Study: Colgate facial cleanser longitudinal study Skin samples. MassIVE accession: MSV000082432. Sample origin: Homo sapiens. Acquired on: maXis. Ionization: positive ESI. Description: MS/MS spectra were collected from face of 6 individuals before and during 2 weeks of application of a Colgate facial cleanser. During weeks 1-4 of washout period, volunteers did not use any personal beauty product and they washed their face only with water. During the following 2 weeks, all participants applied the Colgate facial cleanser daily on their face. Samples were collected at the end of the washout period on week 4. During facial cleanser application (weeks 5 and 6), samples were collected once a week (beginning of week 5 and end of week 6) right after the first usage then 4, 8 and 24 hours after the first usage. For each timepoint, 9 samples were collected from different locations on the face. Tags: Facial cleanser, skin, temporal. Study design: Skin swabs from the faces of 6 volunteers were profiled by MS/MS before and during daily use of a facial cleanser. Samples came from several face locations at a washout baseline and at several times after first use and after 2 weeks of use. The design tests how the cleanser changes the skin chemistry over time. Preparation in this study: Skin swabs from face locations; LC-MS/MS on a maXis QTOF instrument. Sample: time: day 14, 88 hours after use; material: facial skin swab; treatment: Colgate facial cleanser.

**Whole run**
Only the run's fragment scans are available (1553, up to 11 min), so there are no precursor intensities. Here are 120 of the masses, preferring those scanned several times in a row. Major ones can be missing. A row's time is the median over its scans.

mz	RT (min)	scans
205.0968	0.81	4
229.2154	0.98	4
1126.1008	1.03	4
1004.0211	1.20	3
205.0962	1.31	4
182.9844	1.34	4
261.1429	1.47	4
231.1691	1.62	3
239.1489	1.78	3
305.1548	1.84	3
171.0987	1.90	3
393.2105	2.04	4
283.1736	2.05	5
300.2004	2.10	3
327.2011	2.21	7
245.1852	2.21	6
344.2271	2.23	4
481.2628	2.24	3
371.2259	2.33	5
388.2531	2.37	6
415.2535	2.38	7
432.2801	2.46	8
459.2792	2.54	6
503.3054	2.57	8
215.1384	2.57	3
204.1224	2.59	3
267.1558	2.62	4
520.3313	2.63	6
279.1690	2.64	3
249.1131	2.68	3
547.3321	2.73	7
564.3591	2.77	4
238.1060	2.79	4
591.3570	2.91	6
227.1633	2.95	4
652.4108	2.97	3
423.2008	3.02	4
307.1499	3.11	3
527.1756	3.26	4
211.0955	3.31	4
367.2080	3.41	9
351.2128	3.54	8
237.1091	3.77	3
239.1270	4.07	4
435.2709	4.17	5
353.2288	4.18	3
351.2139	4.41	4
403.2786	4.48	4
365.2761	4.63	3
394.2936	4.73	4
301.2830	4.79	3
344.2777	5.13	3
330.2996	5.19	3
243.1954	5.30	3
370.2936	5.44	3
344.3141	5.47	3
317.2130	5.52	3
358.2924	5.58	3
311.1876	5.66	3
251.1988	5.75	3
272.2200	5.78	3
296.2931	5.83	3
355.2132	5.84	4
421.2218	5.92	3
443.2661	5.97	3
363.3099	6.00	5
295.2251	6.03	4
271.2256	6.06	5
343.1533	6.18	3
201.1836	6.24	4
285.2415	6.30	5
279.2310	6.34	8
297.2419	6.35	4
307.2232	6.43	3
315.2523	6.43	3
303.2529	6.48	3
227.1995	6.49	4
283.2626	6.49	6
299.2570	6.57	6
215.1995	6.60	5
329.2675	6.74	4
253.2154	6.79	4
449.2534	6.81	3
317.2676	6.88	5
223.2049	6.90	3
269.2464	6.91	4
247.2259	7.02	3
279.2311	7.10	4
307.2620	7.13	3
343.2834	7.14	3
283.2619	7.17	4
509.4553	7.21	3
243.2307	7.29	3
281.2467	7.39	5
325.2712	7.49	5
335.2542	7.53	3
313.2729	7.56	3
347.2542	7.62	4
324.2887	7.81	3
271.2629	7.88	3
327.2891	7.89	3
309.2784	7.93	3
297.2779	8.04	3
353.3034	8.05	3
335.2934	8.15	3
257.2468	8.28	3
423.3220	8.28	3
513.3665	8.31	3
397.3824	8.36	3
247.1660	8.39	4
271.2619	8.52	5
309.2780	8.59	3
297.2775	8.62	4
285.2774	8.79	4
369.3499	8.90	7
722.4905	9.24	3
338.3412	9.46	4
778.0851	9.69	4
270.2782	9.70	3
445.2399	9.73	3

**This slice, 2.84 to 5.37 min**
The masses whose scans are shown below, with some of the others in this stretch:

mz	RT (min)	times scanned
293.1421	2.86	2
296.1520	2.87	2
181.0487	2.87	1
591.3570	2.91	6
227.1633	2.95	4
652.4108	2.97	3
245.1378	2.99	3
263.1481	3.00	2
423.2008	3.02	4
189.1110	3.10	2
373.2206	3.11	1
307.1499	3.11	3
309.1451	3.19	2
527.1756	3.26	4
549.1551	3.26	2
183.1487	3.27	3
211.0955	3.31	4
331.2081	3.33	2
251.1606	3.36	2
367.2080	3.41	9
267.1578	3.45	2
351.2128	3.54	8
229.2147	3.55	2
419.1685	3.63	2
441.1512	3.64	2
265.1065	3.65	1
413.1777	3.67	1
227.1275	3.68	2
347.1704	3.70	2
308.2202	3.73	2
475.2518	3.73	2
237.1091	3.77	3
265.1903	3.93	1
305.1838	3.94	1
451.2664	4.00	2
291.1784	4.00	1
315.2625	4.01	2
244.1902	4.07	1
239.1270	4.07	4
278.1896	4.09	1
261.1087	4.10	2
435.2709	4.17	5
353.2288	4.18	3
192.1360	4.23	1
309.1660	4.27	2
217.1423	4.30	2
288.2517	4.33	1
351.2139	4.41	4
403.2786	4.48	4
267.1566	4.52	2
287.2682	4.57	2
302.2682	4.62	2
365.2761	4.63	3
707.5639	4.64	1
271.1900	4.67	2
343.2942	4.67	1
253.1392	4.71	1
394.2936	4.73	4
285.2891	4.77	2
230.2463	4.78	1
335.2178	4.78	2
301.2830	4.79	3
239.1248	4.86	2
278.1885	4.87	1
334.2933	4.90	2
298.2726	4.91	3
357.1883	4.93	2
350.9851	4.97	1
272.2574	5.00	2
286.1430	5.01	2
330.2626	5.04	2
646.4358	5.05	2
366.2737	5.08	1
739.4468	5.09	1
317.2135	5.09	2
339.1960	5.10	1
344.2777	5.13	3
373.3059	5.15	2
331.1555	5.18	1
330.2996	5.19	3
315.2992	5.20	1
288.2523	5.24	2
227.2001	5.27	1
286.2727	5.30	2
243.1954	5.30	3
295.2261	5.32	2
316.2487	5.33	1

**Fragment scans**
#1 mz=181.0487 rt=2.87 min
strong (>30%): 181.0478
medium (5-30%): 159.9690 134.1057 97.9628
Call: Tentative composition C9H9O4+.

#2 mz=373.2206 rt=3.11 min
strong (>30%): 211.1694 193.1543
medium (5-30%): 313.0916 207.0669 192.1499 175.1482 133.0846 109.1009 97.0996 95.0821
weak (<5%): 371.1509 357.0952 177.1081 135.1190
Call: Ion C19H33O7+, likely [M+H]+ of C19H32O7; structure open. Likely class: Fatty Acyls.
Assigned peaks: 97.0996: C7H13+; 109.1009: C8H13+; 133.0846: C6H13O3+; 175.1482: C13H19+; 211.1694: C13H23O2+

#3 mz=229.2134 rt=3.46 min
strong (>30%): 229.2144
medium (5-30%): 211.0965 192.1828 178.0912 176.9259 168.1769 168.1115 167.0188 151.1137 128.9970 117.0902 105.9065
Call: Tentative composition C14H29O2+. A better scan would help confirm this.

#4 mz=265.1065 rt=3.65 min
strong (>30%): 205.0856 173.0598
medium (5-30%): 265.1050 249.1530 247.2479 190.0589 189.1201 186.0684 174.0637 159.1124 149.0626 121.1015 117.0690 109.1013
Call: Ion formula C14H17O5+; adduct and structure open.
Ranked candidates for C14H16O5 [M+H]+: COC(=O)C1=C(O)CCc2c1ccc(OC)c2OC, p=17%; COC1=CC(=O)C2CC=CC(OC(C)=O)C2(C)C1=O, p=11%; COC(=O)C12C=CC(=O)C3(OC)OCC(C=CC1)C23, p=8%; COC(=O)C1CC(=O)c2c(OC)ccc(OC)c2C1, p=3%; not listed, p=61%
Assigned peaks: 109.1013: C8H13+; 117.0690: C9H9+; 121.1015: C9H13+; 173.0598: C11H9O2+ loss of C3H8O3; 205.0856: C12H13O3+ loss of C2H4O2; 265.1050: C14H17O5+ (precursor)

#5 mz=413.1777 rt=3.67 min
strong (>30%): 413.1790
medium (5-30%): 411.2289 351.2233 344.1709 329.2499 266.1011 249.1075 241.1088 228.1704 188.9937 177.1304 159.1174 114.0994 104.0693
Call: Low-mass fragments fit 104.0693 C4H10NO2+.

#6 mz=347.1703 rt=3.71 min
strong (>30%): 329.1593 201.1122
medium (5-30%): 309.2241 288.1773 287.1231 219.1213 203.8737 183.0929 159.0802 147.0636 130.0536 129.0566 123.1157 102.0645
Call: Tentatively 6-[4-(5-carboxypentanoyloxy)butoxy]-6-oxohexanoic acid, O=C(O)CCCCC(=O)OCCCCOC(=O)CCCCC(=O)O (C16H26O8, [M+H]+). A better scan would help confirm this.
Ranked candidates for C16H26O8 [M+H]+: 6-[4-(5-carboxypentanoyloxy)butoxy]-6-oxohexanoic acid, O=C(O)CCCCC(=O)OCCCCOC(=O)CCCCC(=O)O, p=62%; not listed, p=38%
Assigned peaks: 123.1157: C9H15+; 147.0636: C6H11O4+; 159.0802: C11H11O+; 201.1122: C10H17O4+; 219.1213: C10H19O5+; 329.1593: C16H25O7+ loss of H2O

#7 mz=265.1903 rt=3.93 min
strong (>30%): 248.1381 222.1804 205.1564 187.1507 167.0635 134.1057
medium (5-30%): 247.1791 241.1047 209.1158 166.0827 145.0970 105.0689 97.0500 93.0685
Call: Tentative composition C15H25N2O2+.

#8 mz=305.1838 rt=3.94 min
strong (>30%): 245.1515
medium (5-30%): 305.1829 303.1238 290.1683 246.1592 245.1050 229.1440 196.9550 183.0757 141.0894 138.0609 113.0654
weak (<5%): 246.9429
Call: Ranked ion formulas (unconfirmed): C17H25N2O3+, score 0.49.

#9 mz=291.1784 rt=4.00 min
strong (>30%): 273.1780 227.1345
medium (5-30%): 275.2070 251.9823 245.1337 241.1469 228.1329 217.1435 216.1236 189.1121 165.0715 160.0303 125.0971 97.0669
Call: Tentative composition C14H27O6+. A better scan would help confirm this. Much of the strong signal is not assigned to this ion.

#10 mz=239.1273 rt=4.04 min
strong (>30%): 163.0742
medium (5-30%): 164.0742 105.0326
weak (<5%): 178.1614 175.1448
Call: Ion C13H19O4+, likely [M+H]+ of C13H18O4; structure open. Likely class: Benzene and substituted derivatives.
Assigned peaks: 105.0326: C7H5O+; 163.0742: C10H11O2+ loss of C3H8O2

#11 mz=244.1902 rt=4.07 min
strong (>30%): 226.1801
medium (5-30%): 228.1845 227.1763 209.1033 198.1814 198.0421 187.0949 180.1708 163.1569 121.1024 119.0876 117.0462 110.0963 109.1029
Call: [M+H]+ of C13H25NO3; a weak lead is N-Undecanoylglycine, CCCCCCCCCCC(=O)NCC(=O)O or something close to it. A better scan would help confirm this.
Assigned peaks: 110.0963: C7H12N+; 226.1801: C13H24NO2+ loss of H2O

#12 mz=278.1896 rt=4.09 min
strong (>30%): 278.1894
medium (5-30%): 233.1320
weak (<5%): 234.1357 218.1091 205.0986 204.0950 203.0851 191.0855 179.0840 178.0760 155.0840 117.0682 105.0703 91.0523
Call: Ion formula C20H24N+; adduct and structure open. Likely class: Dibenzocycloheptenes.
Assigned peaks: 105.0703: C8H9+; 117.0682: C9H9+; 155.0840: C12H11+; 178.0760: C14H10+•; 179.0840: C14H11+ loss of C6H13N; 191.0855: C15H11+ loss of C5H13N; 205.0986: C16H13+ loss of C4H11N; 218.1091: C17H14+•; 233.1320: C18H17+ loss of C2H7N; 278.1894: C20H24N+ (precursor)

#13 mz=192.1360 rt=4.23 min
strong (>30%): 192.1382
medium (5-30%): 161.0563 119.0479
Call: Tentative composition C12H18NO+. A better scan would help confirm this.
Assigned peaks: 119.0479: C8H7O+ loss of C4H11N; 192.1382: C12H18NO+ (precursor)

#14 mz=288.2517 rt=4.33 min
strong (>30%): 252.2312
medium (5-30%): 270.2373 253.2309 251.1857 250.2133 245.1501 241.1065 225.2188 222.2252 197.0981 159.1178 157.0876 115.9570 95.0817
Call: Ion formula C16H34NO3+; adduct and structure open.
Assigned peaks: 225.2188: C15H29O+ loss of CH5NO2; 252.2312: C16H30NO+ loss of 2 H2O

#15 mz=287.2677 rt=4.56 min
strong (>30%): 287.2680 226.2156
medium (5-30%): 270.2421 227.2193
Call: Ion C16H35N2O2+, likely [M+H]+ of C16H34N2O2; structure open.
Ranked candidates for C16H34N2O2 [M+H]+: N-[2-(2-hydroxyethylamino)ethyl]dodecanamide, CCCCCCCCCCCC(=O)NCCNCCO, p=47%; N-(2-aminoethyl)-N-(2-hydroxyethyl)dodecanamide, CCCCCCCCCCCC(=O)N(CCN)CCO, p=5%; not listed, p=48%
Assigned peaks: 226.2156: C14H28NO+ loss of C2H7NO; 270.2421: C16H32NO2+ loss of NH3; 287.2680: C16H35N2O2+ (precursor)

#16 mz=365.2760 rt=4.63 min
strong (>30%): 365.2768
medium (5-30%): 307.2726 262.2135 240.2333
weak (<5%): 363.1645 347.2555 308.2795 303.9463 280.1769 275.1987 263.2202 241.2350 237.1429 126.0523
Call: [M+Na]+ of C19H38N2O3: Lauramidopropyl betaine, CCCCCCCCCCCC(=O)NCCC[N+](C)(C)CC(=O)[O-], or an isomer much like it. Likely class: Carboxylic acids and derivatives.
Assigned peaks: 126.0523: C4H9NNaO2+; 275.1987: C16H28NaO2+ loss of C3H10N2O; 365.2768: C19H38N2NaO3+ (precursor)

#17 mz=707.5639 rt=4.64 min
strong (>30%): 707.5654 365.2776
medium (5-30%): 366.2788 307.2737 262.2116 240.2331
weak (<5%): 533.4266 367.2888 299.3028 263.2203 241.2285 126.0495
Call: Comes out with scan 16, and together they fit one molecule, C19H38N2O3, as [M+Na]+ there and [2M+Na]+ here. That would make the ion C38H76N4NaO6+.
Assigned peaks: 307.2737: C19H35N2O+; 707.5654: C38H76N4NaO6+ (precursor)

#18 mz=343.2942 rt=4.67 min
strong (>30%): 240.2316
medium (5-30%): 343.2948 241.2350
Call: Comes out with scan 16, and together they fit one molecule, C19H38N2O3, as [M+Na]+ there and [M+H]+ here. That would make the ion C19H39N2O3+.
Assigned peaks: 240.2316: C15H30NO+; 343.2948: C19H39N2O3+ (precursor)

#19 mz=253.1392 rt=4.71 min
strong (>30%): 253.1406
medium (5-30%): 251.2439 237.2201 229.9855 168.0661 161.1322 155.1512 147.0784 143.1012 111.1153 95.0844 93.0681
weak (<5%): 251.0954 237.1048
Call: Tentative composition C12H22NaO4+. A better scan would help confirm this.

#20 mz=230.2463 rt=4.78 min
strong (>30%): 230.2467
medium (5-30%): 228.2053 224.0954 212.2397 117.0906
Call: Tentative composition C14H32NO+.

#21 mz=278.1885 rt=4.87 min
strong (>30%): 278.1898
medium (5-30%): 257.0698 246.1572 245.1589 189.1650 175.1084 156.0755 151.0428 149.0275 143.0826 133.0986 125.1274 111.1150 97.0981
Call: Tentative composition C20H24N+. A better scan would help confirm this. Much of the strong signal is not assigned to this ion.

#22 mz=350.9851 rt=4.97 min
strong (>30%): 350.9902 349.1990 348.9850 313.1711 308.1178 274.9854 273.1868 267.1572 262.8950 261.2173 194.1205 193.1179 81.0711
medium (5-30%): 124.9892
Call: Tentative composition C10H13KN2NaO4S2+. Another ion of the same compound would help confirm this. Much of the strong signal is not assigned to this ion.

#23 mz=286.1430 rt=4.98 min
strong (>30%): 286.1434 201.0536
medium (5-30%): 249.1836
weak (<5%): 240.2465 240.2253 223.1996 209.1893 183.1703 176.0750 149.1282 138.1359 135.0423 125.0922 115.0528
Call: Ion formula C17H20NO3+; adduct and structure open. Likely class: Benzodioxoles.
Assigned peaks: 115.0528: C9H7+; 135.0423: C8H7O2+; 201.0536: C12H9O3+ loss of C5H11N; 286.1434: C17H20NO3+ (precursor)

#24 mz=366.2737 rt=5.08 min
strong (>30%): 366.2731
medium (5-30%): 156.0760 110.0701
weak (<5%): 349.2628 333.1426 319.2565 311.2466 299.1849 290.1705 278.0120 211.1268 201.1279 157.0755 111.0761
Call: Ion C20H36N3O3+, likely [M+H]+ of C20H35N3O3; structure open. A better scan would help confirm this.
Assigned peaks: 110.0701: C5H8N3+; 156.0760: C6H10N3O2+; 157.0755: C10H9N2+; 201.1279: C14H17O+; 366.2731: C20H36N3O3+ (precursor)

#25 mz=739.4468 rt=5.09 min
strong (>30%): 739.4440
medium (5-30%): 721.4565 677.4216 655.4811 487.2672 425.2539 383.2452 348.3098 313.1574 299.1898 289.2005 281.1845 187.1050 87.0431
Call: Tentative composition C34H68NaO15+. Another ion of the same compound would help confirm this.

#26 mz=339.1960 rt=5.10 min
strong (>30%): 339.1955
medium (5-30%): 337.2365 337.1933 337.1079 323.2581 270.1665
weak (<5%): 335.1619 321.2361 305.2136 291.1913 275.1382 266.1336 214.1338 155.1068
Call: Tentative composition C17H32NaO3S+. Another ion of the same compound would help confirm this.

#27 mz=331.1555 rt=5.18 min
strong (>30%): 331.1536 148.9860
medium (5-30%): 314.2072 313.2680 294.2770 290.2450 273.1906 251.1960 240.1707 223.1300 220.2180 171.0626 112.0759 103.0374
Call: Tentative composition C14H28NaO5S+. A better scan would help confirm this.
Assigned peaks: 103.0374: C4H7O3+; 148.9860: C2H6NaO4S+; 171.0626: C6H12NaO4+; 251.1960: C14H28NaO2+ loss of SO3; 331.1536: C14H28NaO5S+ (precursor)

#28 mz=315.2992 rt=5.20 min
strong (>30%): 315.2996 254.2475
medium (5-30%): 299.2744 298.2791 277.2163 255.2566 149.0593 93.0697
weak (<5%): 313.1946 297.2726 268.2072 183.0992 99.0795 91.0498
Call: Ion C18H39N2O2+, likely [M+H]+ of C18H38N2O2; structure open.
Ranked candidates for C18H38N2O2 [M+H]+: N-[2-(2-hydroxyethylamino)ethyl]tetradecanamide, CCCCCCCCCCCCCC(=O)NCCNCCO, p=25%; N,N-dimethyl-2-(tetradecanoylamino)ethanamine oxide, CCCCCCCCCCCCCC(=O)NCC[N+](C)(C)[O-], p=14%; N,N-dimethyl-3-(tridecanoylamino)propan-1-amine oxide, CCCCCCCCCCCCC(=O)NCCC[N+](C)(C)[O-], p=7%; N-[2-(2-aminoethoxy)ethyl]tetradecanamide, CCCCCCCCCCCCCC(=O)NCCOCCN, p=7%; not listed, p=47%
Assigned peaks: 91.0498: C2H7N2O2+; 93.0697: C7H9+; 99.0795: C6H11O+; 254.2475: C16H32NO+ loss of C2H7NO; 315.2996: C18H39N2O2+ (precursor)

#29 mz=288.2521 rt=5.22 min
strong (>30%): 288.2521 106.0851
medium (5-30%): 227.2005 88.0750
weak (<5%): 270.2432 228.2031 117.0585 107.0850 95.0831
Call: [M+H]+ of C16H33NO3: Lauryl diethanolamide, CCCCCCCCCCCC(=O)N(CCO)CCO, or an isomer much like it. Likely class: Fatty Acyls.
Ranked candidates for C16H33NO3 [M+H]+: Lauryl diethanolamide, CCCCCCCCCCCC(=O)N(CCO)CCO, p=15%; not listed, p=85%
Assigned peaks: 88.0750: C4H10NO+; 106.0851: C4H12NO2+; 107.0850: C8H11+; 227.2005: C14H27O2+ loss of C2H7NO; 270.2432: C16H32NO2+ loss of H2O; 288.2521: C16H34NO3+ (precursor)

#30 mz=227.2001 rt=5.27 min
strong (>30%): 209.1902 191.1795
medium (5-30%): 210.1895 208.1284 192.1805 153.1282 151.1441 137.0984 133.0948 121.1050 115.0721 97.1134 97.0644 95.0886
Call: Ion C14H27O2+, likely [M+H]+ of C14H26O2; structure open. Likely class: Lactones.
Ranked candidates for C14H26O2 [M+H]+: delta-Tetradecalactone, CCCCCCCCCC1CCCC(=O)O1, p=32%; gamma-Tetradecalactone, CCCCCCCCCCC1CCC(=O)O1, p=15%; 5-(5-methylnonyl)oxolan-2-one, CCCCC(C)CCCCC1CCC(=O)O1, p=6%; 8-heptyloxocan-2-one, CCCCCCCC1CCCCCC(=O)O1, p=3%; not listed, p=44%
Assigned peaks: 97.0644: C6H9O+; 191.1795: C14H23+ loss of 2 H2O; 209.1902: C14H25O+ loss of H2O

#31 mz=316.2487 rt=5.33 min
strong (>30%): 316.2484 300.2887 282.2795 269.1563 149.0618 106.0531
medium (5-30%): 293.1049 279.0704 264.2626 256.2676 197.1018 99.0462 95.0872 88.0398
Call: Tentative composition C17H34NO4+. A better scan would help confirm this. Much of the strong signal is not assigned to this ion.

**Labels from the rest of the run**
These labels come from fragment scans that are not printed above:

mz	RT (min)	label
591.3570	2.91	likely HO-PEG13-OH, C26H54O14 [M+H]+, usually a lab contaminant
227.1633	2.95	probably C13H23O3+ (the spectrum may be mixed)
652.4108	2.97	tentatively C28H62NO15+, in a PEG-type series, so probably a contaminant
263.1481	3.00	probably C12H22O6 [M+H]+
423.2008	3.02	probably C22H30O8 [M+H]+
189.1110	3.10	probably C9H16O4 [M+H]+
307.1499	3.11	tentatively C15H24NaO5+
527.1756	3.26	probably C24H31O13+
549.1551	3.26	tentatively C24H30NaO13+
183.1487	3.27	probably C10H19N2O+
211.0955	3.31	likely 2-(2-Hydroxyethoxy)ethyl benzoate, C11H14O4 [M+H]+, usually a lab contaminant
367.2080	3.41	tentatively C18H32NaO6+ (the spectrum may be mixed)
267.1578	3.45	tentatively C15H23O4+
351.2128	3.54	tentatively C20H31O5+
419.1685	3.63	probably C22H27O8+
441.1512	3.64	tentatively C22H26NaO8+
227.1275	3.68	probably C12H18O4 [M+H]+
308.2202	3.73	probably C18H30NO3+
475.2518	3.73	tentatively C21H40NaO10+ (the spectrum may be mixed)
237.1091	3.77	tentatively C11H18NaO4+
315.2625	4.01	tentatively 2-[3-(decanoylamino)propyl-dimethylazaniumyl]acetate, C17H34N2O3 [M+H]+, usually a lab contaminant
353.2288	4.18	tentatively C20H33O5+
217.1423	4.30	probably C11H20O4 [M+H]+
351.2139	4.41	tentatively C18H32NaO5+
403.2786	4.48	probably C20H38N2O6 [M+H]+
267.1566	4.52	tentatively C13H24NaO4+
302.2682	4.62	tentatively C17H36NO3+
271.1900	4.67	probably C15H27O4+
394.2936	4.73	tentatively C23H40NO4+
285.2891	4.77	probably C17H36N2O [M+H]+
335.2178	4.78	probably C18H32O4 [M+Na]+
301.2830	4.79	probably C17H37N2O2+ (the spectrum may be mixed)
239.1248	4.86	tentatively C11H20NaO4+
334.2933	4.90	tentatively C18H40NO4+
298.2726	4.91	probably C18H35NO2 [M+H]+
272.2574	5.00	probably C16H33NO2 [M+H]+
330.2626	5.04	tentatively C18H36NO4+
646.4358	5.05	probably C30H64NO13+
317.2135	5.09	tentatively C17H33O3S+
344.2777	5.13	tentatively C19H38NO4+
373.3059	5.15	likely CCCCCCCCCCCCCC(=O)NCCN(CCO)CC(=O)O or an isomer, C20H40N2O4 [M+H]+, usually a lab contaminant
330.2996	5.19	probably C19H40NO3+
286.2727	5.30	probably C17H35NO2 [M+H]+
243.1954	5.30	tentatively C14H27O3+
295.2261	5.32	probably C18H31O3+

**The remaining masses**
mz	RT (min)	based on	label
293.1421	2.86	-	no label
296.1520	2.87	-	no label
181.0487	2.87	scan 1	tentatively C9H9O4+
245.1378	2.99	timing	probably [M+H-H2O]+ of the molecule that gives 263.1481 (C12H22O6)
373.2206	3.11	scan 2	probably C19H32O7 [M+H]+
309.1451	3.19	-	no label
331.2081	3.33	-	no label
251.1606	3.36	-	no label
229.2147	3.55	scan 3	tentatively C14H29O2+
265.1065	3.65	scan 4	C14H17O5+
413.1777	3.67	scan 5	no label
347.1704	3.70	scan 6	tentatively 6-[4-(5-carboxypentanoyloxy)butoxy]-6-oxohexanoic acid, C16H26O8 [M+H]+, usually a lab contaminant
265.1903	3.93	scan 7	tentatively C15H25N2O2+
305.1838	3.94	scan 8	no label
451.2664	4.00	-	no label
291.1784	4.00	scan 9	tentatively C14H27O6+ (the spectrum may be mixed)
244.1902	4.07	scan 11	tentatively N-Undecanoylglycine or an isomer, C13H25NO3 [M+H]+
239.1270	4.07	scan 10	probably C13H18O4 [M+H]+
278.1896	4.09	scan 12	C20H24N+
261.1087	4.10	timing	probably [M+Na]+ of the molecule that gives 239.1270 (C13H18O4)
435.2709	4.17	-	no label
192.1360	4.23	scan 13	tentatively C12H18NO+
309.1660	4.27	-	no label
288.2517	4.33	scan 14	C16H34NO3+
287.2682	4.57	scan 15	probably C16H34N2O2 [M+H]+
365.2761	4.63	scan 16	Lauramidopropyl betaine or an isomer, C19H38N2O3 [M+Na]+, usually a lab contaminant
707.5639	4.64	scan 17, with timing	probably [2M+Na]+ of the molecule that gives 365.2761 (Lauramidopropyl betaine or an isomer), usually a lab contaminant
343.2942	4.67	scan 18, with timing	probably [M+H]+ of the molecule that gives 365.2761 (Lauramidopropyl betaine or an isomer), usually a lab contaminant
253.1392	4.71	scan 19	tentatively C12H22NaO4+
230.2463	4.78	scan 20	tentatively C14H32NO+
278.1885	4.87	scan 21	tentatively C20H24N+ (the spectrum may be mixed)
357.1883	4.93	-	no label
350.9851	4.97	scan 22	tentatively C10H13KN2NaO4S2+ (the spectrum may be mixed)
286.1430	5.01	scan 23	C17H20NO3+
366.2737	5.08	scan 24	probably C20H35N3O3 [M+H]+
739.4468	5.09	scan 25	tentatively C34H68NaO15+
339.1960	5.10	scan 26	tentatively C17H32NaO3S+
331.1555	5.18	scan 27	tentatively C14H28NaO5S+
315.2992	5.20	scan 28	probably C18H38N2O2 [M+H]+
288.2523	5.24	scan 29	Lauryl diethanolamide or an isomer, C16H33NO3 [M+H]+, usually a lab contaminant
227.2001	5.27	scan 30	probably C14H26O2 [M+H]+
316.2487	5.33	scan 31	tentatively C17H34NO4+ (the spectrum may be mixed)

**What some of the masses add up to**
- At 3.00 min, 2 masses probably come from one molecule, C12H22O6: 263.1481 [M+H]+ and 245.1378 [M+H-H2O]+.
- At 4.07 min, 2 masses probably come from one molecule, C13H18O4: 239.1270 [M+H]+ and 261.1087 [M+Na]+.
- At 4.63 min, 3 masses probably come from one molecule, Lauramidopropyl betaine or an isomer (C19H38N2O3), usually a lab contaminant: 365.2761 [M+Na]+, 343.2942 [M+H]+ and 707.5639 [2M+Na]+.